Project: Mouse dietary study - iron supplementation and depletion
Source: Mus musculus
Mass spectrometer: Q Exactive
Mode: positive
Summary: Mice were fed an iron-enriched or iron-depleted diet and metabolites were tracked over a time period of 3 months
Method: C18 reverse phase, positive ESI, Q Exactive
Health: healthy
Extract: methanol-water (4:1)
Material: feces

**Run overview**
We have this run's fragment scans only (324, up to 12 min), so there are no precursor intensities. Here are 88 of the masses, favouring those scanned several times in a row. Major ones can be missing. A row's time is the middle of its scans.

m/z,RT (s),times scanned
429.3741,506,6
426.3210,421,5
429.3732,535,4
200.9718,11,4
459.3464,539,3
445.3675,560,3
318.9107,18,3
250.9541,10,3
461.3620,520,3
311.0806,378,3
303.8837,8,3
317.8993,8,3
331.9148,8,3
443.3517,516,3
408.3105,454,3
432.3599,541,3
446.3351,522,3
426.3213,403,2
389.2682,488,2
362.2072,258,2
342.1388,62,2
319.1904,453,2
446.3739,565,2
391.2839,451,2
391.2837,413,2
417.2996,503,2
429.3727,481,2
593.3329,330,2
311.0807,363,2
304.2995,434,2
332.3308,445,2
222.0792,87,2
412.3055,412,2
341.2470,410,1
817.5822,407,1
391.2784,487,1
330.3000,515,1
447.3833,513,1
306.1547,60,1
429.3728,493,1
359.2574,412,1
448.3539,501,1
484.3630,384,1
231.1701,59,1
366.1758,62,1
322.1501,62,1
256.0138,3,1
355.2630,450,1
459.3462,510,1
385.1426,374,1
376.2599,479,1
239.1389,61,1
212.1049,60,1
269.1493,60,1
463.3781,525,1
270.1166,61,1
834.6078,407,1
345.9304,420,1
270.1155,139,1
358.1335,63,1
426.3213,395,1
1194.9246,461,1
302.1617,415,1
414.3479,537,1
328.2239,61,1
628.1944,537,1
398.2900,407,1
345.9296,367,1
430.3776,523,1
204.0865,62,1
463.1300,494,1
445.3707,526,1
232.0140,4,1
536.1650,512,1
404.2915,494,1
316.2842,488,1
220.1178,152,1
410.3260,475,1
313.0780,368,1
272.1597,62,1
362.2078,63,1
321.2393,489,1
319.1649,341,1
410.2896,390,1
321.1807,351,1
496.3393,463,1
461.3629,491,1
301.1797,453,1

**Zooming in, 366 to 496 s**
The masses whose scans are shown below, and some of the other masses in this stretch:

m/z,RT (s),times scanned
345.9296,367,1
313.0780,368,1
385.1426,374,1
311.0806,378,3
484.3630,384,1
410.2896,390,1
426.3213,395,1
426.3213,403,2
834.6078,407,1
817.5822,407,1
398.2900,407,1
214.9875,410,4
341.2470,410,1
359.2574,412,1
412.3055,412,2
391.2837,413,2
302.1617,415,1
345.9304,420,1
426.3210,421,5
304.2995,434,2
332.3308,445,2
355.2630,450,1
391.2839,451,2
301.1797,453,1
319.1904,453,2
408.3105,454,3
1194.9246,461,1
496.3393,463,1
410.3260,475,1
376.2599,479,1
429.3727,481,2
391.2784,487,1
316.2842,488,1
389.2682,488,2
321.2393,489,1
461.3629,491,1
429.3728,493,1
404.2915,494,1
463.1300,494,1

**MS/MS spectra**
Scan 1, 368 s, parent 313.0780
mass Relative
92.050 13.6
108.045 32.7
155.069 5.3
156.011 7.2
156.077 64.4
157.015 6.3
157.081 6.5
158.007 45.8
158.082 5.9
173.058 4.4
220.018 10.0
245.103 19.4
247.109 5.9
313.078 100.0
Tentative formulas, best first: C11H13N4O7+, score 0.27.

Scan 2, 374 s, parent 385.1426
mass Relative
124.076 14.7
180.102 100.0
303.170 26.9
Tentative formulas, best first: C17H25N2O6S+, score 0.69. The first would be C17H24N2O6S as [M+H]+. Assuming C17H25N2O6S+: assigned ions: 303.170 C17H23N2O3+, 180.102 C10H14NO2+, 124.076 C7H10NO+.

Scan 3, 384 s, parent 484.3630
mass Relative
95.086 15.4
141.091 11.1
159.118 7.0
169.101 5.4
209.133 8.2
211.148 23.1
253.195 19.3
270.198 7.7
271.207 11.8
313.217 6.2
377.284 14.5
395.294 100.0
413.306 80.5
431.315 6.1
C27H50NO6+; most likely C27H46O6 as [M+NH4]+. No structure assigned. Class: Steroids and steroid derivatives.
Peak assignments: 95.086: C7H11+; 141.091: C8H13O2+; 159.118: C12H15+; 169.101: C13H13+; 209.133: C16H17+; 211.148: C16H19+; 253.195: C19H25+; 395.294: C27H39O2+; 413.306: C27H41O3+; 431.315: C27H43O4+
Chance of each structure for C27H46O6 [M+NH4]+: CC(CCCC(C)C1C(O)CC2C3C(O)CC4CC(O)CCC4(C)C3CC(O)C21C)C(=O)O: 0.18; CC(CCCC(C)C1CCC2C3C(O)CC4CC(O)C(O)CC4(C)C3CC(O)C12C)C(=O)O: 0.08; CC(CCCC(C)C1CCC2C3C(O)C(O)C4CC(O)CCC4(C)C3CC(O)C12C)C(=O)O: 0.04; CC(CCC(O)C(C)C1CCC2C3C(O)CC4CC(O)CCC4(C)C3CC(O)C12C)C(=O)O: 0.03; other: 0.67

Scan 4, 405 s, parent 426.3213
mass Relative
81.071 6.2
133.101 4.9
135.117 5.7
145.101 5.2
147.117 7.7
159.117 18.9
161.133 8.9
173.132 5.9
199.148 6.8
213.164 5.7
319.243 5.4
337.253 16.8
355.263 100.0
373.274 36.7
Likely Muricholic acid, CC(CCC(=O)O)C1CCC2C3C(O)C(O)C4CC(O)CCC4(C)C3CCC12C (C24H40O5, [M+NH4]+). Class: Steroids and steroid derivatives.
Peak assignments: 81.071: C6H9+; 133.101: C10H13+; 135.117: C10H15+; 145.101: C11H13+; 147.117: C11H15+; 159.117: C12H15+; 161.133: C12H17+; 173.132: C13H17+; 199.148: C15H19+; 213.164: C16H21+; 337.253: C24H33O+; 355.263: C24H35O2+; 373.274: C24H37O3+
Chance of each structure for C24H40O5 [M+NH4]+: Muricholic acid, CC(CCC(=O)O)C1CCC2C3C(O)C(O)C4CC(O)CCC4(C)C3CCC12C: 0.73; CC(CCC(=O)O)C1CCC2C3C(O)CC4CC(O)CCC4(C)C3C(O)CC12C: 0.05; other: 0.22

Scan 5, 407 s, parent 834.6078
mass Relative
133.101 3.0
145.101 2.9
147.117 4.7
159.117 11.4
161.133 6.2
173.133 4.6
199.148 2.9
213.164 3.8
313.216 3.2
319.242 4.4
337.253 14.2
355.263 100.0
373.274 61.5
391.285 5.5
Elutes with scan 4, and the two masses fit one molecule, C24H40O5, as [M+NH4]+ there and [2M+NH4]+ here. So this ion is probably C48H84NO10+.
Peak assignments: 147.117: C11H15+; 159.117: C12H15+; 161.133: C12H17+; 173.133: C13H17+; 319.242: C24H31+; 337.253: C24H33O+; 355.263: C24H35O2+; 373.274: C24H37O3+; 391.285: C24H39O4+

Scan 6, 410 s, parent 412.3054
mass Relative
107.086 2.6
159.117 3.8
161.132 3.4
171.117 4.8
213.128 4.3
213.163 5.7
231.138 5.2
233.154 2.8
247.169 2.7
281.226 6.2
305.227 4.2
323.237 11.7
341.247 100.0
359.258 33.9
Tentatively Norcholic acid, CC(CC(=O)O)C1CCC2C3C(O)CC4CC(O)CCC4(C)C3CC(O)C12C (C23H38O5, [M+NH4]+). Class: Steroids and steroid derivatives.
Peak assignments: 171.117: C13H15+; 213.128: C15H17O+; 213.163: C16H21+; 281.226: C21H29+; 323.237: C23H31O+; 341.247: C23H33O2+; 359.258: C23H35O3+
Chance of each structure for C23H38O5 [M+NH4]+: Norcholic acid, CC(CC(=O)O)C1CCC2C3C(O)CC4CC(O)CCC4(C)C3CC(O)C12C: 0.53; CC(CCC(=O)O)C1CCC2C1C(O)CC1C2C(O)CC2CC(O)CCC21C: 0.08; CC(CCC(=O)O)C1CCC2C3C(O)CC4CC(O)CCC4C3CC(O)C12C: 0.05; Noravicholic acid, CC(CC(=O)O)C1C(O)CC2C3C(O)CC4CC(O)CCC4(C)C3CCC21C: 0.04; CC(CCC(=O)O)C1C(O)CC2C1CCC1C2C(O)CC2CC(O)CCC21C: 0.04; other: 0.26

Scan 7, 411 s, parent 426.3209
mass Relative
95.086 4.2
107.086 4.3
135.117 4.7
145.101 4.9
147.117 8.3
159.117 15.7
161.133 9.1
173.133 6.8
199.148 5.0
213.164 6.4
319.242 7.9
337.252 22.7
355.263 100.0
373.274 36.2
Likely Muricholic acid, CC(CCC(=O)O)C1CCC2C3C(O)C(O)C4CC(O)CCC4(C)C3CCC12C (C24H40O5, [M+NH4]+). Class: Steroids and steroid derivatives.
Peak assignments: 95.086: C7H11+; 107.086: C8H11+; 135.117: C10H15+; 145.101: C11H13+; 147.117: C11H15+; 159.117: C12H15+; 161.133: C12H17+; 173.133: C13H17+; 199.148: C15H19+; 213.164: C16H21+; 337.252: C24H33O+; 355.263: C24H35O2+; 373.274: C24H37O3+
Chance of each structure for C24H40O5 [M+NH4]+: Muricholic acid, CC(CCC(=O)O)C1CCC2C3C(O)C(O)C4CC(O)CCC4(C)C3CCC12C: 0.73; CC(CCC(=O)O)C1CCC2C3C(O)CC4CC(O)CCC4(C)C3C(O)CC12C: 0.05; other: 0.22

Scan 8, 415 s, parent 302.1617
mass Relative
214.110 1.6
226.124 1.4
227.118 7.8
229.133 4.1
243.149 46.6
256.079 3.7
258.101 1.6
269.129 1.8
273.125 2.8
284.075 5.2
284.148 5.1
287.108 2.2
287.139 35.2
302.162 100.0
No confident match or formula.

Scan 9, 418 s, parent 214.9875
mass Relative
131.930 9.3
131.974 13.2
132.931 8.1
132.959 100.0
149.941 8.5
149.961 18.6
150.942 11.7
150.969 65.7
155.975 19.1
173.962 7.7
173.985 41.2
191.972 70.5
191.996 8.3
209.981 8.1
Reads as inorganic or metal-containing ion.

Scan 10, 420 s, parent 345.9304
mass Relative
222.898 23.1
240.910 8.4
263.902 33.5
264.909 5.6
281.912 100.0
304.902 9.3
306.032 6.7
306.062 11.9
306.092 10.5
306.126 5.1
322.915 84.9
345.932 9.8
Reads as inorganic or metal-containing ion.

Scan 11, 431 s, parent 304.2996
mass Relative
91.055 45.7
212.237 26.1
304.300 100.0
[M]+ of C21H38N: Benzododecinium, CCCCCCCCCCCC[N+](C)(C)Cc1ccccc1, or an isomer much like it. Class: Benzene and substituted derivatives.
Peak assignments: 91.055: C7H7+; 212.237: C14H30N+; 304.300: C21H38N+ (precursor)

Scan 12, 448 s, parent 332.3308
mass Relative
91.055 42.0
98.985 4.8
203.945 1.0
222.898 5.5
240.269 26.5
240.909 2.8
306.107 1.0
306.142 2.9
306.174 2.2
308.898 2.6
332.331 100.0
[M]+ of C23H42N; a weak lead is Benzyl-dimethyl-tetradecylammonium, CCCCCCCCCCCCCC[N+](C)(C)Cc1ccccc1 or something close to it. Class: Benzene and substituted derivatives. A better scan would help confirm this.
Peak assignments: 91.055: C7H7+; 240.269: C16H34N+; 332.331: C23H42N+ (precursor)

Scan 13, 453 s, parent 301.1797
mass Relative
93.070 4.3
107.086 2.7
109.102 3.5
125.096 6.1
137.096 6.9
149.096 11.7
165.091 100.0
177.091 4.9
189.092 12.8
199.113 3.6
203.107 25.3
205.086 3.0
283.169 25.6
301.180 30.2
The ion is C19H25O3+.
Peak assignments: 93.070: C7H9+; 125.096: C8H13O+; 137.096: C9H13O+; 149.096: C10H13O+; 165.091: C10H13O2+; 177.091: C11H13O2+; 189.092: C12H13O2+; 203.107: C13H15O2+; 283.169: C19H23O2+; 301.180: C19H25O3+ (precursor)

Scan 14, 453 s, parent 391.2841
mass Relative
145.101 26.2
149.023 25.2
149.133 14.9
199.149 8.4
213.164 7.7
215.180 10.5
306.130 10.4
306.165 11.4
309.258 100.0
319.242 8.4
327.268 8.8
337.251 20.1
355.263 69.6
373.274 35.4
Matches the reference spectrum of 12-Ketolithocholic acid. Formula C24H38O4, ion [M+H]+, structure CC(CCC(=O)O)C1CCC2C3CCC4CC(O)CCC4(C)C3CC(=O)C12C. Class: Steroids and steroid derivatives.
Peak assignments: 145.101: C11H13+; 149.023: C8H5O3+; 149.133: C11H17+; 199.149: C15H19+; 213.164: C16H21+; 215.180: C16H23+; 309.258: C23H33+; 319.242: C24H31+; 327.268: C23H35O+; 355.263: C24H35O2+; 373.274: C24H37O3+

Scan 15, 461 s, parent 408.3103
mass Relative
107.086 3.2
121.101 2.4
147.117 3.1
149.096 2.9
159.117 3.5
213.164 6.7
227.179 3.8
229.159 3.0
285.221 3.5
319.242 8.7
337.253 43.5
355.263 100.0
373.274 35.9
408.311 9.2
Elutes with scan 14, and together they fit one molecule, C24H38O4, as [M+H]+ there and [M+NH4]+ here. That would make the ion C24H42NO4+.
Peak assignments: 213.164: C16H21+; 319.242: C24H31+; 337.253: C24H33O+; 355.263: C24H35O2+; 373.274: C24H37O3+; 408.311: C24H42NO4+ (precursor)
Chance of each structure for C24H38O4 [M+NH4]+: 12alpha-hydroxy-3-oxo-5beta-cholan-24-oate, CC(CCC(=O)O)C1CCC2C3CCC4CC(=O)CCC4(C)C3CC(O)C12C: 0.28; 7alpha-hydroxy-3-oxo-5beta-cholan-24-oate, CC(CCC(=O)O)C1CCC2C3C(O)CC4CC(=O)CCC4(C)C3CCC12C: 0.21; CC(CCC(=O)O)C1CCC2C3CC(=O)C4CC(O)CCC4(C)C3CCC12C: 0.03; other: 0.48

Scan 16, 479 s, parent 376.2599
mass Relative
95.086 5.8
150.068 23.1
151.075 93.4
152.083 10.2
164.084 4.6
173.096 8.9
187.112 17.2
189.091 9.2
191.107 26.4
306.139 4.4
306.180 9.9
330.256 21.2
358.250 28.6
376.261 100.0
Tentative composition C21H34N3O3+.
Peak assignments: 95.086: C7H11+; 150.068: C9H10O2+•; 151.075: C9H11O2+; 173.096: C12H13O+; 187.112: C13H15O+; 189.091: C12H13O2+; 191.107: C12H15O2+; 358.250: C21H32N3O2+; 376.261: C21H34N3O3+ (precursor)

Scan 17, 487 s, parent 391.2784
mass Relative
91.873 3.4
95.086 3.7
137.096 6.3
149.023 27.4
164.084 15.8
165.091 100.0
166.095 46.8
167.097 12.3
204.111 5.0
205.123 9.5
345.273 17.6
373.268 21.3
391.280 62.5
Precursor loses H2O to 373.268, CH2O2 to 345.273.

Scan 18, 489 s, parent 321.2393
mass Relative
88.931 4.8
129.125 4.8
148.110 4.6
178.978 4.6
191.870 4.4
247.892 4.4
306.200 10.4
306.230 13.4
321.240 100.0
The ion is C18H34NaO3+. Another ion of the same compound would help confirm this.

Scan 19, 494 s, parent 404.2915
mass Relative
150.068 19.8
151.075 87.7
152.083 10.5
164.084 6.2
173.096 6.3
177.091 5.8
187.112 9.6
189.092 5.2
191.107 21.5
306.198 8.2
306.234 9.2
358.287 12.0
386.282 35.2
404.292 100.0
Tentative formulas, best first: C23H38N3O3+, score 0.39; C21H43NO4P+, score 0.35. Precursor loses H2O to 386.282, CH2O2 to 358.287.

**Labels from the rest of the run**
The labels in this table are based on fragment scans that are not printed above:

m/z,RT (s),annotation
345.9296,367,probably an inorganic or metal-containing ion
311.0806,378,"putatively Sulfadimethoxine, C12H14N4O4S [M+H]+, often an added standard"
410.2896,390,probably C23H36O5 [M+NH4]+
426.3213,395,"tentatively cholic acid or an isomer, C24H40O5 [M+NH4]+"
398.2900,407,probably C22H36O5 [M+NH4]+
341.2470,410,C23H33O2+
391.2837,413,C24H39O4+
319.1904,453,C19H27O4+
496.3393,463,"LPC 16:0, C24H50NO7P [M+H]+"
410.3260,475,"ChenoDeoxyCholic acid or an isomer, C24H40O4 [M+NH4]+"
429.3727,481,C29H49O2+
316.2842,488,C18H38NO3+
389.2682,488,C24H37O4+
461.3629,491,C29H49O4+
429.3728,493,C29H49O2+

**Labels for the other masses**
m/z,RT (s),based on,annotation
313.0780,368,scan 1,not assigned
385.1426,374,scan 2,not assigned
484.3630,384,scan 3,probably C27H46O6 [M+NH4]+
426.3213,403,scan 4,"likely Muricholic acid, C24H40O5 [M+NH4]+"
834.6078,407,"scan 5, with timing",probably [2M+NH4]+ of the molecule that gives 426.3213 (likely Muricholic acid)
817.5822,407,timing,probably [2M+H]+ of the molecule that gives 426.3213 (likely Muricholic acid)
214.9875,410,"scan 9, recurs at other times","probably an inorganic or metal-containing ion (perhaps background, or a peak's tail)"
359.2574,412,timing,probably [M+H-2H2O]+ of the molecule that gives 412.3055 (tentatively Norcholic acid)
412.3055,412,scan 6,"tentatively Norcholic acid, C23H38O5 [M+NH4]+"
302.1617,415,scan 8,not assigned
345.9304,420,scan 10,probably an inorganic or metal-containing ion
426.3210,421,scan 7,"likely Muricholic acid, C24H40O5 [M+NH4]+"
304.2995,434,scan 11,"Benzododecinium or an isomer, C21H38N [M]+, usually a lab contaminant"
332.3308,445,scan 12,"tentatively Benzyl-dimethyl-tetradecylammonium or an isomer, C23H42N [M]+, usually a lab contaminant"
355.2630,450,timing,probably [M+H-2H2O]+ of the molecule that gives 391.2839 (putatively 12-Ketolithocholic acid)
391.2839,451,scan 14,"putatively 12-Ketolithocholic acid, C24H38O4 [M+H]+"
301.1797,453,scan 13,C19H25O3+
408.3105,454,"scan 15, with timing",probably [M+NH4]+ of the molecule that gives 391.2839 (putatively 12-Ketolithocholic acid)
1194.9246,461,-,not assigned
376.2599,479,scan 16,tentatively C21H34N3O3+
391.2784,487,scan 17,not assigned
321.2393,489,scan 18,probably C18H34NaO3+
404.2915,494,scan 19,not assigned
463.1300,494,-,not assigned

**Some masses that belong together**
- At 403 s, 3 masses probably come from one molecule, likely Muricholic acid (C24H40O5): 426.3213 [M+NH4]+, 817.5822 [2M+H]+ and 834.6078 [2M+NH4]+.
- At 412 s, 2 masses probably come from one molecule, tentatively Norcholic acid (C23H38O5): 412.3055 [M+NH4]+ and 359.2574 [M+H-2H2O]+.
- At 451 s, 3 masses probably come from one molecule, putatively 12-Ketolithocholic acid (C24H38O4): 391.2839 [M+H]+, 408.3105 [M+NH4]+ and 355.2630 [M+H-2H2O]+.